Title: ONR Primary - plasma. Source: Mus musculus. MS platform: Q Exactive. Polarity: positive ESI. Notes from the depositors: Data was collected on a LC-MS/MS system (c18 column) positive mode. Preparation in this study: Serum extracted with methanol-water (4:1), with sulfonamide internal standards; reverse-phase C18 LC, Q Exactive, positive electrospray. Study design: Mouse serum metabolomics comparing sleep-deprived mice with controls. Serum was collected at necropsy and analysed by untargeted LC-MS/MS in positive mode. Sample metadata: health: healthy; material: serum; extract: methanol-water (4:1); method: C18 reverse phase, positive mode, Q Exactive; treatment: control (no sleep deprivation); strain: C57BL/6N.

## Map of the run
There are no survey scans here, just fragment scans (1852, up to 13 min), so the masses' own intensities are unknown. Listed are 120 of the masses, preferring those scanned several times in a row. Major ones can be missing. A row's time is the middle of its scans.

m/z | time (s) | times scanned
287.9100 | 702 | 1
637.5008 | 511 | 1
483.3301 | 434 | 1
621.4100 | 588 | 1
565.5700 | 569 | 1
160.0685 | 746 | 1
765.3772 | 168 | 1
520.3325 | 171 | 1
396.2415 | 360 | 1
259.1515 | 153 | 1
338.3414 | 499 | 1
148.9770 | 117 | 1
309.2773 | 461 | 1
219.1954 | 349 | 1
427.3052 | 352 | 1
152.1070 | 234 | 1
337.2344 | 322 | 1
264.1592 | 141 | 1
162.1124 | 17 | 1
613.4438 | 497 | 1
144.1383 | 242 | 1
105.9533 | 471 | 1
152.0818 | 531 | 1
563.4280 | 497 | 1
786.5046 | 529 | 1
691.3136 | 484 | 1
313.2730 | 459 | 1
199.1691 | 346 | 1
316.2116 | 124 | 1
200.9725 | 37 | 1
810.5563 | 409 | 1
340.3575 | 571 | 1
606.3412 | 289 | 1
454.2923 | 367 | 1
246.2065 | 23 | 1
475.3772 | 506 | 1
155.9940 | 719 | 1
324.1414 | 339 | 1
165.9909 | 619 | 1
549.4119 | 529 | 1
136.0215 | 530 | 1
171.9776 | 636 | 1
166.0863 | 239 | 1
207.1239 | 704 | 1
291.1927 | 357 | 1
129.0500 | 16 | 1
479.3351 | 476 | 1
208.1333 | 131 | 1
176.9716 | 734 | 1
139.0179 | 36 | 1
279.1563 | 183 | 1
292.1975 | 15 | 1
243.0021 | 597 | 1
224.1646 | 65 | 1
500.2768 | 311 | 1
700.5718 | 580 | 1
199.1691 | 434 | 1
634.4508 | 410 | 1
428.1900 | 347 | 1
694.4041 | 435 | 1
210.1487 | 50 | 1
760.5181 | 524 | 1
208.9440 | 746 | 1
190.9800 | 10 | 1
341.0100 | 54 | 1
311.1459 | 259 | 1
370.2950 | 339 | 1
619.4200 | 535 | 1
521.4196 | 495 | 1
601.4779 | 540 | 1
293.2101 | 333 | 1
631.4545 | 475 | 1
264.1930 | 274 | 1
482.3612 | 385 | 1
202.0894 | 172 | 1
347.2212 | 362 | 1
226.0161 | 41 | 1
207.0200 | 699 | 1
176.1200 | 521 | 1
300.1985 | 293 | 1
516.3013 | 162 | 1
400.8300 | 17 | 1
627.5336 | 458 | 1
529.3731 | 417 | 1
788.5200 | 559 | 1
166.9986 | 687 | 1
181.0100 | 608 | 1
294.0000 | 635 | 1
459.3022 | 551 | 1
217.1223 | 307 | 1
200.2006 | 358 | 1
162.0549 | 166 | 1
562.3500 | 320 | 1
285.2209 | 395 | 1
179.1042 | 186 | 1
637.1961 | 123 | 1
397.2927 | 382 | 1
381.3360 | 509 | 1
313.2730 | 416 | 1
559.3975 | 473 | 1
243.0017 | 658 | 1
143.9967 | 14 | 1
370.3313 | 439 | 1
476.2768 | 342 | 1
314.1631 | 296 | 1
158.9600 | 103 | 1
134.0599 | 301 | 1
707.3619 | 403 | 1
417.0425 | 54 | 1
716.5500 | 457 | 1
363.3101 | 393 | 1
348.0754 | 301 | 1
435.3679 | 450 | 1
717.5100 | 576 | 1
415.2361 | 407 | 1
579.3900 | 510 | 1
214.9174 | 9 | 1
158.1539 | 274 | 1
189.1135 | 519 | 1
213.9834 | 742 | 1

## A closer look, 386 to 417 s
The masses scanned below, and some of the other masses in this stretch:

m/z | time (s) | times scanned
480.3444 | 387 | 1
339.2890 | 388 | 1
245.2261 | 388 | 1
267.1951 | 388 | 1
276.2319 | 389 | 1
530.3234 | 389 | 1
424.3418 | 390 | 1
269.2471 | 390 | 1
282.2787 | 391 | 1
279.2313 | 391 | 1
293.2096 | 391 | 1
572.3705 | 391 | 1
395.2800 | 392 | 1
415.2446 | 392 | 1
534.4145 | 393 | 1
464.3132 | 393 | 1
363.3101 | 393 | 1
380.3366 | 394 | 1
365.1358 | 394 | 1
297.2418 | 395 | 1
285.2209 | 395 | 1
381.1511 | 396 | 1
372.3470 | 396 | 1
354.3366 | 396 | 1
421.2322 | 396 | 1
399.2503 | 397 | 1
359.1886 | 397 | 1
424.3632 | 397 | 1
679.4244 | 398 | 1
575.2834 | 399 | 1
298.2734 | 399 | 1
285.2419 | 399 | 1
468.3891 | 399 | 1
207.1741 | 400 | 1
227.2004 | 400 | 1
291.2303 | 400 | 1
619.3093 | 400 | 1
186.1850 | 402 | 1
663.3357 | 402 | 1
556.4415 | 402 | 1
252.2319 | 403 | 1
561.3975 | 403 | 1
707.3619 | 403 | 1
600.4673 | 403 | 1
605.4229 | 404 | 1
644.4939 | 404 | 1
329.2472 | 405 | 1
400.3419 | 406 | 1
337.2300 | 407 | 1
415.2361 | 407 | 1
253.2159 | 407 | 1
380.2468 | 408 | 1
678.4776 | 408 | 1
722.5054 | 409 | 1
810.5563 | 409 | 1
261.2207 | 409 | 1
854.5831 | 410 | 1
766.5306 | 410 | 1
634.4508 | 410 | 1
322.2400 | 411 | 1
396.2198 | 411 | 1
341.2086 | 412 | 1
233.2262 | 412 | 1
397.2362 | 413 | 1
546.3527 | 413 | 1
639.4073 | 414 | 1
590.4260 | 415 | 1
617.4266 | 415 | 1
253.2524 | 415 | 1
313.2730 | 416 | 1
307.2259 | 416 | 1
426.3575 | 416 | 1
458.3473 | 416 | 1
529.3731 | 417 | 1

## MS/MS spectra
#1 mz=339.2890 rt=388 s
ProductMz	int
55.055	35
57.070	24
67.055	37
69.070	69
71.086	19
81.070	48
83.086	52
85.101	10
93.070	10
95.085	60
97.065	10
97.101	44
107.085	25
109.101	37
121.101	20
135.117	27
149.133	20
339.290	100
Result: Composition C21H39O3+; not identified further. Likely class: Glycerolipids. May be an in-source fragment.
Peak assignments: 339.290 = C21H39O3+ (precursor) | 149.133 = C11H17+ loss of C10H22O3 | 135.117 = C10H15+ | 121.101 = C9H13+ | 109.101 = C8H13+ | 107.085 = C8H11+ | 97.101 = C7H13+ | 97.065 = C6H9O+ | 95.085 = C7H11+ | 93.070 = C7H9+ | 85.101 = C6H13+ | 83.086 = C6H11+ | 81.070 = C6H9+ | 71.086 = C5H11+ | 69.070 = C5H9+ | 67.055 = C5H7+ | 57.070 = C4H9+ | 55.055 = C4H7+

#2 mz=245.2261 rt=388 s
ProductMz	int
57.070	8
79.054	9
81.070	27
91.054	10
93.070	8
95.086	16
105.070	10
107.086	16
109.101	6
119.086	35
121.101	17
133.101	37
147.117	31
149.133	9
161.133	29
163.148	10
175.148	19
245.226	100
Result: Composition C18H29+; not identified further.
Peak assignments: 245.226 = C18H29+ (precursor) | 175.148 = C13H19+ loss of C5H10 | 163.148 = C12H19+ loss of C6H10 | 161.133 = C12H17+ loss of C6H12 | 149.133 = C11H17+ loss of C7H12 | 147.117 = C11H15+ loss of C7H14 | 133.101 = C10H13+ loss of C8H16 | 121.101 = C9H13+ loss of C9H16 | 119.086 = C9H11+ loss of C9H18 | 109.101 = C8H13+ loss of C10H16 | 107.086 = C8H11+ loss of C10H18 | 105.070 = C8H9+ loss of C10H20 | 95.086 = C7H11+ loss of C11H18 | 93.070 = C7H9+ loss of C11H20 | 91.054 = C7H7+ loss of C11H22 | 81.070 = C6H9+ loss of C12H20 | 79.054 = C6H7+ loss of C12H22 | 57.070 = C4H9+ loss of C14H20

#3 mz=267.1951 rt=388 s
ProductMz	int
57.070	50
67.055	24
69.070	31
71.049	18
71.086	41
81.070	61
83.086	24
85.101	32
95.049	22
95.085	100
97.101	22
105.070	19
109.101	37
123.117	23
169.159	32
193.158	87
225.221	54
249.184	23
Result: Composition C16H27O3+; not identified further.
Peak assignments: 249.184 = C16H25O2+ loss of H2O | 193.158 = C13H21O+ loss of C3H6O2 | 169.159 = C11H21O+ loss of C5H6O2 | 123.117 = C9H15+ loss of C7H12O3 | 109.101 = C8H13+ loss of C8H14O3 | 105.070 = C8H9+ loss of C8H18O3 | 97.101 = C7H13+ loss of C9H14O3 | 95.085 = C7H11+ loss of C9H16O3 | 95.049 = C6H7O+ loss of C10H20O2 | 85.101 = C6H13+ loss of C10H14O3 | 83.086 = C6H11+ loss of C10H16O3 | 81.070 = C6H9+ loss of C10H18O3 | 71.086 = C5H11+ loss of C11H16O3 | 71.049 = C4H7O+ loss of C12H20O2 | 69.070 = C5H9+ loss of C11H18O3 | 67.055 = C5H7+ | 57.070 = C4H9+
Candidates for C16H26O3 [M+H]+, with the chance of each: 3-[(E)-dodec-1-enyl]oxolane-2,5-dione, CCCCCCCCCCC=CC1CC(=O)OC1=O, p=5% | CCCCCCCCCCC(=O)OCc1ccco1 (in silico), p=4% | something else, p=91%

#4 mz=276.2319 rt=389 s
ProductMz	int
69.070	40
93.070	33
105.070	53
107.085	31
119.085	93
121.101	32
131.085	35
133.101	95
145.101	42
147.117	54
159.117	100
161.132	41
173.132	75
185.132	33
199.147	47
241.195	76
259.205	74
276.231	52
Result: Tentative composition C18H30NO+.
Peak assignments: 276.231 = C18H30NO+ (precursor) | 259.205 = C18H27O+ loss of NH3 | 241.195 = C18H25+ loss of H2O + NH3 | 199.147 = C15H19+ | 173.132 = C13H17+ loss of C5H13NO | 161.132 = C12H17+ loss of C6H13NO | 159.117 = C12H15+ loss of C6H15NO | 147.117 = C11H15+ loss of C7H15NO | 145.101 = C11H13+ loss of C7H17NO | 133.101 = C10H13+ loss of C8H17NO | 131.085 = C10H11+ loss of C8H19NO | 121.101 = C9H13+ loss of C9H17NO | 119.085 = C9H11+ loss of C9H19NO | 107.085 = C8H11+ loss of C10H19NO | 105.070 = C8H9+ loss of C10H21NO | 93.070 = C7H9+ loss of C11H21NO | 69.070 = C5H9+

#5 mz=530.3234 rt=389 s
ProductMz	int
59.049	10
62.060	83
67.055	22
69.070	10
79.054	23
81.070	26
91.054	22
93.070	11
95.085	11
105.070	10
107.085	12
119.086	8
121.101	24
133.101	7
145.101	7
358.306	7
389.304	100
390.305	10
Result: [M+H]+ of LPE 22:4, C27H48NO7P (rule-based lipid annotation). The chain is known only by its carbons and double bonds.
Peak assignments: 389.304 = C25H41O3+ loss of C2H8NO4P | 145.101 = C11H13+ | 133.101 = C10H13+ | 121.101 = C9H13+ | 119.086 = C9H11+ | 107.085 = C8H11+ | 105.070 = C8H9+ | 95.085 = C7H11+ | 93.070 = C7H9+ | 91.054 = C7H7+ | 81.070 = C6H9+ | 79.054 = C6H7+ | 69.070 = C5H9+ | 67.055 = C5H7+ | 62.060 = C2H8NO+ | 59.049 = C3H7O+

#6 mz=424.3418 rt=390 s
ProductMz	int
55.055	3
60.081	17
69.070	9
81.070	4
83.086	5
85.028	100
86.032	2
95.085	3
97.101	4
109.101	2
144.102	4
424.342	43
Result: Composition C25H46NO4+; not identified further. Likely class: Fatty Acyls.
Peak assignments: 424.342 = C25H46NO4+ (precursor) | 144.102 = C7H14NO2+ | 97.101 = C7H13+ | 85.028 = C4H5O2+ | 83.086 = C6H11+ | 69.070 = C5H9+ | 60.081 = C3H10N+

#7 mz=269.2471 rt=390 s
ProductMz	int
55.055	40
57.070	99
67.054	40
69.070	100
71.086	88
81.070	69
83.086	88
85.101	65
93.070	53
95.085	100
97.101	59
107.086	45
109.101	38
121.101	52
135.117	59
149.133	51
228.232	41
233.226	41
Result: Composition C17H33O2+; not identified further. Likely class: Fatty Acyls.
Peak assignments: 233.226 = C17H29+ loss of 2 H2O | 135.117 = C10H15+ | 121.101 = C9H13+ | 109.101 = C8H13+ loss of C9H20O2 | 107.086 = C8H11+ | 97.101 = C7H13+ loss of C10H20O2 | 95.085 = C7H11+ loss of C10H22O2 | 93.070 = C7H9+ | 85.101 = C6H13+ loss of C11H20O2 | 83.086 = C6H11+ loss of C11H22O2 | 81.070 = C6H9+ loss of C11H24O2 | 71.086 = C5H11+ loss of C12H22O2 | 69.070 = C5H9+ | 67.054 = C5H7+ | 57.070 = C4H9+ | 55.055 = C4H7+
Candidates for C17H34O3 [M+H-H2O]+, with the chance of each: methyl 7-hydroxyhexadecanoate, CCCCCCCCCC(O)CCCCCC(=O)OC, p=7% | methyl 10-hydroxyhexadecanoate, CCCCCCC(O)CCCCCCCCC(=O)OC, p=7% | methyl 8-hydroxyhexadecanoate, CCCCCCCCC(O)CCCCCCC(=O)OC, p=6% | methyl 6-hydroxyhexadecanoate, CCCCCCCCCCC(O)CCCCC(=O)OC, p=5% | methyl 9-hydroxyhexadecanoate, CCCCCCCC(O)CCCCCCCC(=O)OC, p=3% | something else, p=72%

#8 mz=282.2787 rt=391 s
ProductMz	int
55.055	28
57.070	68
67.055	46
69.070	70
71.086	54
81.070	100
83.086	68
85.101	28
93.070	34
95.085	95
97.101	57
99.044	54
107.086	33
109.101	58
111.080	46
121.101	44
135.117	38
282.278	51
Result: Composition C18H36NO+; not identified further.
Peak assignments: 282.278 = C18H36NO+ (precursor) | 135.117 = C10H15+ | 121.101 = C9H13+ | 111.080 = C7H11O+ loss of C11H25N | 109.101 = C8H13+ loss of C10H23NO | 107.086 = C8H11+ | 97.101 = C7H13+ loss of C11H23NO | 95.085 = C7H11+ loss of C11H25NO | 93.070 = C7H9+ | 85.101 = C6H13+ loss of C12H23NO | 83.086 = C6H11+ loss of C12H25NO | 81.070 = C6H9+ | 71.086 = C5H11+ | 69.070 = C5H9+ | 67.055 = C5H7+ | 57.070 = C4H9+ | 55.055 = C4H7+

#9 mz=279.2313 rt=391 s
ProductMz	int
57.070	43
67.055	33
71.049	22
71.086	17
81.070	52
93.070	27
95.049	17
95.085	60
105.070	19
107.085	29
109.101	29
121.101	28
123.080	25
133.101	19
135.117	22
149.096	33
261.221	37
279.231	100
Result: Composition C18H31O2+; not identified further. Likely class: Fatty Acyls.
Peak assignments: 279.231 = C18H31O2+ (precursor) | 261.221 = C18H29O+ loss of H2O | 149.096 = C10H13O+ loss of C8H18O | 135.117 = C10H15+ loss of C8H16O2 | 133.101 = C10H13+ loss of C8H18O2 | 123.080 = C8H11O+ loss of C10H20O | 121.101 = C9H13+ loss of C9H18O2 | 109.101 = C8H13+ loss of C10H18O2 | 107.085 = C8H11+ loss of C10H20O2 | 105.070 = C8H9+ loss of C10H22O2 | 95.085 = C7H11+ loss of C11H20O2 | 95.049 = C6H7O+ loss of C12H24O | 93.070 = C7H9+ loss of C11H22O2 | 81.070 = C6H9+ loss of C12H22O2 | 71.086 = C5H11+ | 71.049 = C4H7O+ | 67.055 = C5H7+ | 57.070 = C4H9+

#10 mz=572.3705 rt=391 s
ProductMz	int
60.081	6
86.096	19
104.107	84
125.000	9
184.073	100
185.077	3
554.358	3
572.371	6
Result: Lipid: LPC 22:4 (C30H54NO7P, [M+H]+).
Peak assignments: 572.371 = C30H55NO7P+ (precursor) | 184.073 = C5H15NO4P+ | 125.000 = C2H6O4P+ | 104.107 = C5H14NO+ | 86.096 = C5H12N+ | 60.081 = C3H10N+

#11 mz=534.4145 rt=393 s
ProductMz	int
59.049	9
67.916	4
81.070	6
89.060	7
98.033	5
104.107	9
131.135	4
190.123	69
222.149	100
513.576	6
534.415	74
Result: The ion is best explained as C32H56NO5+.
Peak assignments: 534.415 = C32H56NO5+ (precursor) | 222.149 = C13H20NO2+ | 190.123 = C12H16NO+ | 104.107 = C5H14NO+ | 81.070 = C6H9+ | 59.049 = C3H7O+

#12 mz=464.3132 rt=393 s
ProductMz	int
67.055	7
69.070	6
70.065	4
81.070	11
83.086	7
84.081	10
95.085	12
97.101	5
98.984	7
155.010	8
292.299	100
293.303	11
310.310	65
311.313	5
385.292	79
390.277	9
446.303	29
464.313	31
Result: [M+H]+ of LPE O-18:2, C23H46NO6P.
Peak assignments: 464.313 = C23H47NO6P+ (precursor) | 446.303 = C23H45NO5P+ loss of H2O | 390.277 = C20H41NO4P+ loss of C3H6O2 | 310.310 = C20H40NO+ loss of C3H7O5P | 292.299 = C20H38N+ loss of C3H9O6P | 155.010 = C3H8O5P+ | 98.984 = H4O4P+ | 97.101 = C7H13+ | 95.085 = C7H11+ | 84.081 = C5H10N+ | 83.086 = C6H11+ | 81.070 = C6H9+ | 70.065 = C4H8N+ | 69.070 = C5H9+ | 67.055 = C5H7+

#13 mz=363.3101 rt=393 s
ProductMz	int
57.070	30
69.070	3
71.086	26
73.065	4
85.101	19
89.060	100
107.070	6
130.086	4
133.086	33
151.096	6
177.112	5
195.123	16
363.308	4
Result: C20H42O5, seen as [M+H]+. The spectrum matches 3,6,9,12-Tetraoxatetracosan-1-ol, CCCCCCCCCCCCOCCOCCOCCOCCO (MSI level 2). The spectrum does not place double bonds or branches.
Peak assignments: 363.308 = C20H43O5+ (precursor) | 195.123 = C8H19O5+ loss of C12H24 | 151.096 = C6H15O4+ | 107.070 = C4H11O3+ | 85.101 = C6H13+ | 73.065 = C4H9O+ | 71.086 = C5H11+ | 69.070 = C5H9+ | 57.070 = C4H9+

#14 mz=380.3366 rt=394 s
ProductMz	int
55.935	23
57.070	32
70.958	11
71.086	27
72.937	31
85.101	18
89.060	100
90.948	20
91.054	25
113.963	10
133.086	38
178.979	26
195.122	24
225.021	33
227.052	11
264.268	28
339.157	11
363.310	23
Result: Elutes with scan 13, and the two masses fit one molecule, C20H42O5, as [M+H]+ there and [M+NH4]+ here. So this ion is probably C20H46NO5+.
Peak assignments: 363.310 = C20H43O5+ loss of NH3 | 264.268 = C18H34N+ | 195.122 = C8H19O5+ loss of C12H27N | 91.054 = C7H7+ | 85.101 = C6H13+ | 71.086 = C5H11+ | 57.070 = C4H9+

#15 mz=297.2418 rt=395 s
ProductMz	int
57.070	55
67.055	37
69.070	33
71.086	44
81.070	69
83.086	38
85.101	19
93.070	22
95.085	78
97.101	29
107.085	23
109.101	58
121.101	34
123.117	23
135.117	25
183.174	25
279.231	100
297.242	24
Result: Composition C18H33O3+; not identified further.
Peak assignments: 297.242 = C18H33O3+ (precursor) | 279.231 = C18H31O2+ loss of H2O | 183.174 = C12H23O+ loss of C6H10O2 | 135.117 = C10H15+ loss of C8H18O3 | 123.117 = C9H15+ loss of C9H18O3 | 121.101 = C9H13+ loss of C9H20O3 | 109.101 = C8H13+ loss of C10H20O3 | 107.085 = C8H11+ loss of C10H22O3 | 97.101 = C7H13+ | 95.085 = C7H11+ | 93.070 = C7H9+ | 85.101 = C6H13+ | 83.086 = C6H11+ | 81.070 = C6H9+ | 71.086 = C5H11+ | 69.070 = C5H9+ | 67.055 = C5H7+ | 57.070 = C4H9+

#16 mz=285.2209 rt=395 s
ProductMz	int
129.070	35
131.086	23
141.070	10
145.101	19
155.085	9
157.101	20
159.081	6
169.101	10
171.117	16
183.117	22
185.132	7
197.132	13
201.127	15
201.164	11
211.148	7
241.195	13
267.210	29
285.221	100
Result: Composition C20H29O+; not identified further.
Peak assignments: 285.221 = C20H29O+ (precursor) | 267.210 = C20H27+ loss of H2O | 241.195 = C18H25+ loss of C2H4O | 211.148 = C16H19+ loss of C4H10O | 201.164 = C15H21+ loss of C5H8O | 201.127 = C14H17O+ loss of C6H12 | 197.132 = C15H17+ loss of C5H12O | 185.132 = C14H17+ loss of C6H12O | 183.117 = C14H15+ loss of C6H14O | 171.117 = C13H15+ loss of C7H14O | 169.101 = C13H13+ loss of C7H16O | 159.081 = C11H11O+ loss of C9H18 | 157.101 = C12H13+ loss of C8H16O | 155.085 = C12H11+ loss of C8H18O | 145.101 = C11H13+ loss of C9H16O | 141.070 = C11H9+ loss of C9H20O | 131.086 = C10H11+ loss of C10H18O | 129.070 = C10H9+ loss of C10H20O

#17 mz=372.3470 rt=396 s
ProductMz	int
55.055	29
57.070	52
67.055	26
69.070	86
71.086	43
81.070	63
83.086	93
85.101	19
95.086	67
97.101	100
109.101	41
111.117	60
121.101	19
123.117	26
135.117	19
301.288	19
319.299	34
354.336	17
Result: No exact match. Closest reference: FA 22:1 amide ([M+H]+ 338.3417), shifted by +34.0055 (+H2O2). Likely C22H45NO3, observed as [M+H]+. The formula is firmer than the structure.
Peak assignments: 135.117 = C10H15+ | 123.117 = C9H15+ | 121.101 = C9H13+ | 111.117 = C8H15+ | 109.101 = C8H13+ | 97.101 = C7H13+ | 95.086 = C7H11+ | 85.101 = C6H13+ | 83.086 = C6H11+ | 81.070 = C6H9+ | 71.086 = C5H11+ | 69.070 = C5H9+ | 67.055 = C5H7+ | 57.070 = C4H9+ | 55.055 = C4H7+

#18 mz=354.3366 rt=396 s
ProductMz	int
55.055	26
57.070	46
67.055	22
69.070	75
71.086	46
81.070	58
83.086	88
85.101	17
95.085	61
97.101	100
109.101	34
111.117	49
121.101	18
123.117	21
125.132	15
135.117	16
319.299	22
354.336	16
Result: Appears at about the same time as scan 17, and together they fit one molecule, C22H45NO3, as [M+H]+ there and [M+H-H2O]+ here. The ion is then C22H44NO2+.
Peak assignments: 354.336 = C22H44NO2+ (precursor) | 319.299 = C22H39O+ loss of H2O + NH3 | 135.117 = C10H15+ | 125.132 = C9H17+ | 123.117 = C9H15+ | 121.101 = C9H13+ | 111.117 = C8H15+ | 109.101 = C8H13+ | 97.101 = C7H13+ | 95.085 = C7H11+ | 85.101 = C6H13+ | 83.086 = C6H11+ | 81.070 = C6H9+ | 71.086 = C5H11+ | 69.070 = C5H9+ | 67.055 = C5H7+ | 57.070 = C4H9+ | 55.055 = C4H7+

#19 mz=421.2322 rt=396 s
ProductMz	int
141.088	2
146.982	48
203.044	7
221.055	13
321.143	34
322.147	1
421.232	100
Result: Ion C18H39NaO7P+, likely [M+Na]+ of C18H39O7P; structure open. Likely class: Organic phosphoric acids and derivatives.
Peak assignments: 421.232 = C18H39NaO7P+ (precursor) | 321.143 = C12H27NaO6P+ loss of C6H12O | 221.055 = C6H15NaO5P+ | 203.044 = C6H13NaO4P+ | 146.982 = C2H5NaO4P+ | 141.088 = C6H14NaO2+
Candidates for C18H39O7P [M+Na]+, with the chance of each: Tri(butoxyethyl)phosphate, CCCCOCCOP(=O)(OCCOCCCC)OCCOCCCC, p=17% | something else, p=83%

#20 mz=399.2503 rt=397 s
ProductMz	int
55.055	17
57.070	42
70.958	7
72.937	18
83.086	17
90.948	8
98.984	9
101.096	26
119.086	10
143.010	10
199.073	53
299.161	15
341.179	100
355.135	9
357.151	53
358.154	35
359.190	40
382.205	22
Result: Comes out with scan 19, and together they fit one molecule, C18H39O7P, as [M+Na]+ there and [M+H]+ here. Tentatively Tri(butoxyethyl)phosphate, CCCCOCCOP(=O)(OCCOCCCC)OCCOCCCC (C18H39O7P, [M+H]+). Much of the strong signal is not assigned to this ion.

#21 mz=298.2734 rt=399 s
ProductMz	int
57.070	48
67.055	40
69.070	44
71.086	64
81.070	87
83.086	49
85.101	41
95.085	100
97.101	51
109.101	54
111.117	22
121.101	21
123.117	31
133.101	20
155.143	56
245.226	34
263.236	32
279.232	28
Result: Composition C18H36NO2+; not identified further.
Peak assignments: 263.236 = C18H31O+ loss of H2O + NH3 | 245.226 = C18H29+ loss of 2 H2O + NH3 | 155.143 = C10H19O+ loss of C8H17NO | 133.101 = C10H13+ | 123.117 = C9H15+ loss of C9H21NO2 | 121.101 = C9H13+ | 111.117 = C8H15+ loss of C10H21NO2 | 109.101 = C8H13+ loss of C10H23NO2 | 97.101 = C7H13+ | 95.085 = C7H11+ | 85.101 = C6H13+ | 83.086 = C6H11+ | 81.070 = C6H9+ | 71.086 = C5H11+ | 69.070 = C5H9+ | 67.055 = C5H7+ | 57.070 = C4H9+

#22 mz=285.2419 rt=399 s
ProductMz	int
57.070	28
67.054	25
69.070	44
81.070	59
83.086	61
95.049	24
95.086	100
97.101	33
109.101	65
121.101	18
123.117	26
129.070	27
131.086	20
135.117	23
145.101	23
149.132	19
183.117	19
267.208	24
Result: Composition C17H33O3+; not identified further.
Peak assignments: 149.132 = C11H17+ | 145.101 = C11H13+ | 135.117 = C10H15+ | 131.086 = C10H11+ | 123.117 = C9H15+ loss of C8H18O3 | 121.101 = C9H13+ | 109.101 = C8H13+ loss of C9H20O3 | 97.101 = C7H13+ loss of C10H20O3 | 95.086 = C7H11+ loss of C10H22O3 | 95.049 = C6H7O+ | 83.086 = C6H11+ | 81.070 = C6H9+ | 69.070 = C5H9+ | 67.054 = C5H7+ | 57.070 = C4H9+

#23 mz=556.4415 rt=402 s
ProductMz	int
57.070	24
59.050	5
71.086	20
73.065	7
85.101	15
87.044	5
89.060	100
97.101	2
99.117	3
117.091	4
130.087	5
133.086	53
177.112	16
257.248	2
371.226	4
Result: [M+NH4]+ of C28H58O9; probably Octaethylene glycol monododecyl ether, CCCCCCCCCCCCOCCOCCOCCOCCOCCOCCOCCOCCO or a near isomer. Likely class: Organooxygen compounds.
Peak assignments: 371.226 = C16H35O9+ loss of C12H27N | 177.112 = C8H17O4+ | 133.086 = C6H13O3+ | 117.091 = C6H13O2+ | 89.060 = C4H9O2+ | 87.044 = C4H7O2+ | 85.101 = C6H13+ | 73.065 = C4H9O+ | 71.086 = C5H11+ | 59.050 = C3H7O+ | 57.070 = C4H9+

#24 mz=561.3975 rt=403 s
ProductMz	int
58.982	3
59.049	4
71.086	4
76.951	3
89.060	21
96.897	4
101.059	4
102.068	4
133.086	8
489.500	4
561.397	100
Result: Comes out with scan 23, and together they fit one molecule, C28H58O9, as [M+NH4]+ there and [M+Na]+ here. That would make the ion C28H58NaO9+.
Peak assignments: 561.397 = C28H58NaO9+ (precursor) | 133.086 = C6H13O3+ | 101.059 = C5H9O2+ | 89.060 = C4H9O2+ | 71.086 = C5H11+ | 59.049 = C3H7O+
Candidates for C28H58O9 [M+Na]+, with the chance of each: Octaethylene glycol monododecyl ether, CCCCCCCCCCCCOCCOCCOCCOCCOCCOCCOCCOCCO, p=50% | something else, p=50%

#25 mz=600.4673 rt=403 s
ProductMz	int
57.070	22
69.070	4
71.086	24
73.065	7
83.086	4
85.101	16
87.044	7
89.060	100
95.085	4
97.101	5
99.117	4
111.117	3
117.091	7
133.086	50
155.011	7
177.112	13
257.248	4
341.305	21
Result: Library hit: Polidocanol; C30H62O10; [M+NH4]+; CCCCCCCCCCCCOCCOCCOCCOCCOCCOCCOCCOCCOCCO. Branching and double-bond position are not determined by this spectrum. Compound class: Organic oxygen compounds / Organooxygen compounds.
Peak assignments: 257.248 = C16H33O2+ | 177.112 = C8H17O4+ | 133.086 = C6H13O3+ | 117.091 = C6H13O2+ | 111.117 = C8H15+ | 99.117 = C7H15+ | 97.101 = C7H13+ | 89.060 = C4H9O2+ | 87.044 = C4H7O2+ | 85.101 = C6H13+ | 83.086 = C6H11+ | 73.065 = C4H9O+ | 71.086 = C5H11+ | 69.070 = C5H9+ | 57.070 = C4H9+

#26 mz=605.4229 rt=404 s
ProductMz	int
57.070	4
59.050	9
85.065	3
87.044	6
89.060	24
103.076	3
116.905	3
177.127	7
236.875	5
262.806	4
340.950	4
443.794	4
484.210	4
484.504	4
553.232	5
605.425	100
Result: Comes out with scan 25, and the two masses fit one molecule, C30H62O10, as [M+NH4]+ there and [M+Na]+ here. Tentatively Polidocanol, CCCCCCCCCCCCOCCOCCOCCOCCOCCOCCOCCOCCOCCO or a related isomer (C30H62O10, [M+Na]+).
Peak assignments: 605.425 = C30H62NaO10+ (precursor) | 177.127 = C12H17O+ | 103.076 = C5H11O2+ | 89.060 = C4H9O2+ | 87.044 = C4H7O2+ | 85.065 = C5H9O+ | 59.050 = C3H7O+ | 57.070 = C4H9+

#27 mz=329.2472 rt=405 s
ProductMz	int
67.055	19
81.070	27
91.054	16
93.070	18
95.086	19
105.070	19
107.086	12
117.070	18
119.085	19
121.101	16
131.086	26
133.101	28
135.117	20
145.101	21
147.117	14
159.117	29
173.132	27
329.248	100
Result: Composition C22H33O2+; not identified further.
Peak assignments: 329.248 = C22H33O2+ (precursor) | 173.132 = C13H17+ loss of C9H16O2 | 159.117 = C12H15+ loss of C10H18O2 | 147.117 = C11H15+ loss of C11H18O2 | 145.101 = C11H13+ loss of C11H20O2 | 135.117 = C10H15+ loss of C12H18O2 | 133.101 = C10H13+ loss of C12H20O2 | 131.086 = C10H11+ loss of C12H22O2 | 121.101 = C9H13+ | 119.085 = C9H11+ | 117.070 = C9H9+ | 107.086 = C8H11+ | 105.070 = C8H9+ | 95.086 = C7H11+ | 93.070 = C7H9+ | 91.054 = C7H7+ | 81.070 = C6H9+ | 67.055 = C5H7+

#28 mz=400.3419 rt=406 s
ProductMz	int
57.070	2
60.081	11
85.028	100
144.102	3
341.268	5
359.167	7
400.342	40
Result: Composition C23H46NO4+; not identified further. Likely class: Fatty Acyls.
Peak assignments: 400.342 = C23H46NO4+ (precursor) | 341.268 = C20H37O4+ loss of C3H9N | 85.028 = C4H5O2+ | 60.081 = C3H10N+

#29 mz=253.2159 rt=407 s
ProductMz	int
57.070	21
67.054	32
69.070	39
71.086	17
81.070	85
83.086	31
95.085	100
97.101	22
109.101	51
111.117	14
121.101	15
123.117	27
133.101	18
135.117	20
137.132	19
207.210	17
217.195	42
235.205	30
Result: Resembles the [M+H-H2O]+ spectrum of FA 18:2;O (m/z 279.2319); the precursor differs by -C2H2. Ion formula C16H29O2+. The formula is firmer than the structure.
Peak assignments: 235.205 = C16H27O+ loss of H2O | 217.195 = C16H25+ loss of 2 H2O | 137.132 = C10H17+ loss of C6H12O2 | 135.117 = C10H15+ loss of C6H14O2 | 133.101 = C10H13+ | 123.117 = C9H15+ loss of C7H14O2 | 121.101 = C9H13+ loss of C7H16O2 | 111.117 = C8H15+ loss of C8H14O2 | 109.101 = C8H13+ loss of C8H16O2 | 97.101 = C7H13+ loss of C9H16O2 | 95.085 = C7H11+ loss of C9H18O2 | 83.086 = C6H11+ loss of C10H18O2 | 81.070 = C6H9+ loss of C10H20O2 | 71.086 = C5H11+ loss of C11H18O2 | 69.070 = C5H9+ loss of C11H20O2 | 67.054 = C5H7+ loss of C11H22O2 | 57.070 = C4H9+ loss of C12H20O2

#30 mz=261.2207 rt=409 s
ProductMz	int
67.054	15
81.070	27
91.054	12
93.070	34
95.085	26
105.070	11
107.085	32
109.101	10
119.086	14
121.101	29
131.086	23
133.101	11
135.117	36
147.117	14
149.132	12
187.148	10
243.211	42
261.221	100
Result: Composition C18H29O+; not identified further.
Peak assignments: 261.221 = C18H29O+ (precursor) | 243.211 = C18H27+ loss of H2O | 187.148 = C14H19+ loss of C4H10O | 149.132 = C11H17+ loss of C7H12O | 147.117 = C11H15+ loss of C7H14O | 135.117 = C10H15+ loss of C8H14O | 133.101 = C10H13+ loss of C8H16O | 131.086 = C10H11+ loss of C8H18O | 121.101 = C9H13+ loss of C9H16O | 119.086 = C9H11+ loss of C9H18O | 109.101 = C8H13+ loss of C10H16O | 107.085 = C8H11+ loss of C10H18O | 105.070 = C8H9+ loss of C10H20O | 95.085 = C7H11+ loss of C11H18O | 93.070 = C7H9+ loss of C11H20O | 91.054 = C7H7+ loss of C11H22O | 81.070 = C6H9+ loss of C12H20O | 67.054 = C5H7+ loss of C13H22O

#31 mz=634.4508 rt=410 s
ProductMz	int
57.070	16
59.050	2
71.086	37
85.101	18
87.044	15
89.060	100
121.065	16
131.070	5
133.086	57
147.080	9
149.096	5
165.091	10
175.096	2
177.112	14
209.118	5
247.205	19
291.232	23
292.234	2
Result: Neutral formula C33H60O10 ([M+NH4]+); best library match Nonoxynol-9, SMILES CCCCCCCCCc1ccc(OCCOCCOCCOCCOCCOCCOCCOCCOCCO)cc1. Class: Benzenoids > Phenol ethers.
Peak assignments: 291.232 = C19H31O2+ | 247.205 = C17H27O+ | 209.118 = C12H17O3+ | 177.112 = C8H17O4+ | 175.096 = C8H15O4+ | 165.091 = C10H13O2+ | 149.096 = C10H13O+ | 147.080 = C10H11O+ | 133.086 = C6H13O3+ | 131.070 = C6H11O3+ | 121.065 = C8H9O+ | 89.060 = C4H9O2+ | 87.044 = C4H7O2+ | 85.101 = C6H13+ | 71.086 = C5H11+ | 57.070 = C4H9+

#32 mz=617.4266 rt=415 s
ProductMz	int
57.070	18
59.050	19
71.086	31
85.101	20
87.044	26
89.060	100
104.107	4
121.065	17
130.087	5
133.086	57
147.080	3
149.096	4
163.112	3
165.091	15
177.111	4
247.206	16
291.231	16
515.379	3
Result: Appears at about the same time as scan 31, and the two masses fit one molecule, C33H60O10, as [M+NH4]+ there and [M+H]+ here. [M+H]+ of C33H60O10, probably Nonoxynol-9, CCCCCCCCCc1ccc(OCCOCCOCCOCCOCCOCCOCCOCCOCCO)cc1. Likely class: Phenol ethers.
Peak assignments: 291.231 = C19H31O2+ | 247.206 = C17H27O+ | 165.091 = C10H13O2+ | 149.096 = C10H13O+ | 133.086 = C6H13O3+ | 121.065 = C8H9O+ | 89.060 = C4H9O2+ | 87.044 = C4H7O2+ | 85.101 = C6H13+ | 71.086 = C5H11+ | 59.050 = C3H7O+ | 57.070 = C4H9+
Candidates for C33H60O10 [M+H]+, with the chance of each: Nonoxynol-9, CCCCCCCCCc1ccc(OCCOCCOCCOCCOCCOCCOCCOCCOCCO)cc1, p=75% | CCC(C)CC(C)(CC)c1ccc(OCCOCCOCCOCCOCCOCCOCCOCCOCCO)cc1, p=4% | something else, p=21%

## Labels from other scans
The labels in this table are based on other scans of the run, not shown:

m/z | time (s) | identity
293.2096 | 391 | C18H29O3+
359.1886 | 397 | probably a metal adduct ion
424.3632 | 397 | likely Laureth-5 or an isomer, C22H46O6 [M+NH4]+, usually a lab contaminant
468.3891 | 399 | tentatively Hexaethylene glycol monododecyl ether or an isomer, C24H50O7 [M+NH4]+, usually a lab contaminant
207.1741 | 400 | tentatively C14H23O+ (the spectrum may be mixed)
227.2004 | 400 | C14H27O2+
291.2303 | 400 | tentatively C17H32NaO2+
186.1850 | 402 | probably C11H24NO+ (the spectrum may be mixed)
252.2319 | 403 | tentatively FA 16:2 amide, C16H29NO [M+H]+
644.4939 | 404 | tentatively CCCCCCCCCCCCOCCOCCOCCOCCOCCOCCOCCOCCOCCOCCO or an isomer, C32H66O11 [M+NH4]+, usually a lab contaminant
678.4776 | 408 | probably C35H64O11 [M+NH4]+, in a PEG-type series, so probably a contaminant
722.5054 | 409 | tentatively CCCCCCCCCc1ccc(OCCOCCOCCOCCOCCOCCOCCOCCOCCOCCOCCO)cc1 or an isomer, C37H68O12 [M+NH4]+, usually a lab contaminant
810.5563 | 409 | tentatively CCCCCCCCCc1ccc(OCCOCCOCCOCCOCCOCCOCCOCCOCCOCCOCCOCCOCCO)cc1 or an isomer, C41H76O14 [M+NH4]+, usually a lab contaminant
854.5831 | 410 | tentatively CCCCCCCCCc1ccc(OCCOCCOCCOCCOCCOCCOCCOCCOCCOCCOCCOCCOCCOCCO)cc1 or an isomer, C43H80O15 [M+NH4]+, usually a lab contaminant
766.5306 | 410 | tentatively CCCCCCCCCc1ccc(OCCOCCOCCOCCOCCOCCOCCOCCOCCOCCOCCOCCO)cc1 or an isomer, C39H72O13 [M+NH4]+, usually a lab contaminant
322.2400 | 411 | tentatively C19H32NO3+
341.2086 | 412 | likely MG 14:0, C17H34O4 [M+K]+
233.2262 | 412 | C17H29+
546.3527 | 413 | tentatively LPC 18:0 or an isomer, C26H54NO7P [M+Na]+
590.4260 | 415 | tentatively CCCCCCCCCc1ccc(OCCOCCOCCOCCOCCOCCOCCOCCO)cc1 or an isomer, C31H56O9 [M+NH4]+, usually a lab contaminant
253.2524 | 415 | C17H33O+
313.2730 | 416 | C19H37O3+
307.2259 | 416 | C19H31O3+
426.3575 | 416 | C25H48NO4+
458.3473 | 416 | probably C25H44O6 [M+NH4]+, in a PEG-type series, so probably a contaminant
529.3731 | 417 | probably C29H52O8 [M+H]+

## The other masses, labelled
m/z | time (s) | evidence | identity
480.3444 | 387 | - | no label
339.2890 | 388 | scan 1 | C21H39O3+
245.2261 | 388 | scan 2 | C18H29+
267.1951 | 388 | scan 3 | C16H27O3+
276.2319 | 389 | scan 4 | tentatively C18H30NO+
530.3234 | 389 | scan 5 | LPE 22:4, C27H48NO7P [M+H]+
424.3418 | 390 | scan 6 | C25H46NO4+
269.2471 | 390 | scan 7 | C17H33O2+
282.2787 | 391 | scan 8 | C18H36NO+
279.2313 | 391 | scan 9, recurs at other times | C18H31O2+ (perhaps background, or a peak's tail)
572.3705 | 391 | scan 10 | LPC 22:4, C30H54NO7P [M+H]+
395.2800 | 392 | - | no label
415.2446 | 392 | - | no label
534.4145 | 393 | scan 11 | C32H56NO5+
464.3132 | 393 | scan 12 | LPE O-18:2, C23H46NO6P [M+H]+
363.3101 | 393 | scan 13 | putatively 3,6,9,12-Tetraoxatetracosan-1-ol or an isomer, C20H42O5 [M+H]+, usually a lab contaminant
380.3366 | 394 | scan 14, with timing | probably [M+NH4]+ of the molecule that gives 363.3101 (putatively 3,6,9,12-Tetraoxatetracosan-1-ol or an isomer), usually a lab contaminant
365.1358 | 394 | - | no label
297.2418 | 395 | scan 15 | C18H33O3+
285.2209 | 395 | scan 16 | C20H29O+
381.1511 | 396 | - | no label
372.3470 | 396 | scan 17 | probably C22H45NO3 [M+H]+
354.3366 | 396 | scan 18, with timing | probably [M+H-H2O]+ of the molecule that gives 372.3470 (C22H45NO3)
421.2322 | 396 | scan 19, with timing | probably [M+Na]+ of the molecule that gives 399.2503 (tentatively Tri(butoxyethyl)phosphate), usually a lab contaminant
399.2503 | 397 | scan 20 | tentatively Tri(butoxyethyl)phosphate, C18H39O7P [M+H]+ (the spectrum may be mixed), usually a lab contaminant
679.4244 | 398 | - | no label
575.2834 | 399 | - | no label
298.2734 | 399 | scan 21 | C18H36NO2+
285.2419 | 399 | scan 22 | C17H33O3+
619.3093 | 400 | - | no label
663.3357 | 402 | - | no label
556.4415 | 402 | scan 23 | likely Octaethylene glycol monododecyl ether or an isomer, C28H58O9 [M+NH4]+, usually a lab contaminant
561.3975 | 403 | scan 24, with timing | probably [M+Na]+ of the molecule that gives 556.4415 (likely Octaethylene glycol monododecyl ether or an isomer), usually a lab contaminant
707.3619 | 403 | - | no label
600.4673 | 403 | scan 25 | putatively Polidocanol or an isomer, C30H62O10 [M+NH4]+, usually a lab contaminant
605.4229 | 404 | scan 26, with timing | probably [M+Na]+ of the molecule that gives 600.4673 (putatively Polidocanol or an isomer), usually a lab contaminant
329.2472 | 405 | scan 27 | C22H33O2+
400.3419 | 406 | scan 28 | C23H46NO4+
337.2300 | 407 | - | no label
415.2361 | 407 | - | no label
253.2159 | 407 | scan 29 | C16H29O2+
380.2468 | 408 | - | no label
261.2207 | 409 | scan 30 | C18H29O+
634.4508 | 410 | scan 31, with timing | probably [M+NH4]+ of the molecule that gives 617.4266 (likely Nonoxynol-9), usually a lab contaminant
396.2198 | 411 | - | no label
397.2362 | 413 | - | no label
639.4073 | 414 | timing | probably [M+Na]+ of the molecule that gives 617.4266 (likely Nonoxynol-9), usually a lab contaminant
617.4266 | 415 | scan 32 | likely Nonoxynol-9, C33H60O10 [M+H]+, usually a lab contaminant

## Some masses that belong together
- At 393 s, 2 masses probably come from one molecule, putatively 3,6,9,12-Tetraoxatetracosan-1-ol or an isomer (C20H42O5), usually a lab contaminant: 363.3101 [M+H]+ and 380.3366 [M+NH4]+.
- At 396 s, 2 masses probably come from one molecule, C22H45NO3: 372.3470 [M+H]+ and 354.3366 [M+H-H2O]+.
- At 397 s, 2 masses probably come from one molecule, tentatively Tri(butoxyethyl)phosphate (C18H39O7P), usually a lab contaminant: 399.2503 [M+H]+ and 421.2322 [M+Na]+.
- At 402 s, 2 masses probably come from one molecule, likely Octaethylene glycol monododecyl ether or an isomer (C28H58O9), usually a lab contaminant: 556.4415 [M+NH4]+ and 561.3975 [M+Na]+.
- At 403 s, 2 masses probably come from one molecule, putatively Polidocanol or an isomer (C30H62O10), usually a lab contaminant: 600.4673 [M+NH4]+ and 605.4229 [M+Na]+.
- At 415 s, 3 masses probably come from one molecule, likely Nonoxynol-9 (C33H60O10), usually a lab contaminant: 617.4266 [M+H]+, 639.4073 [M+Na]+ and 634.4508 [M+NH4]+.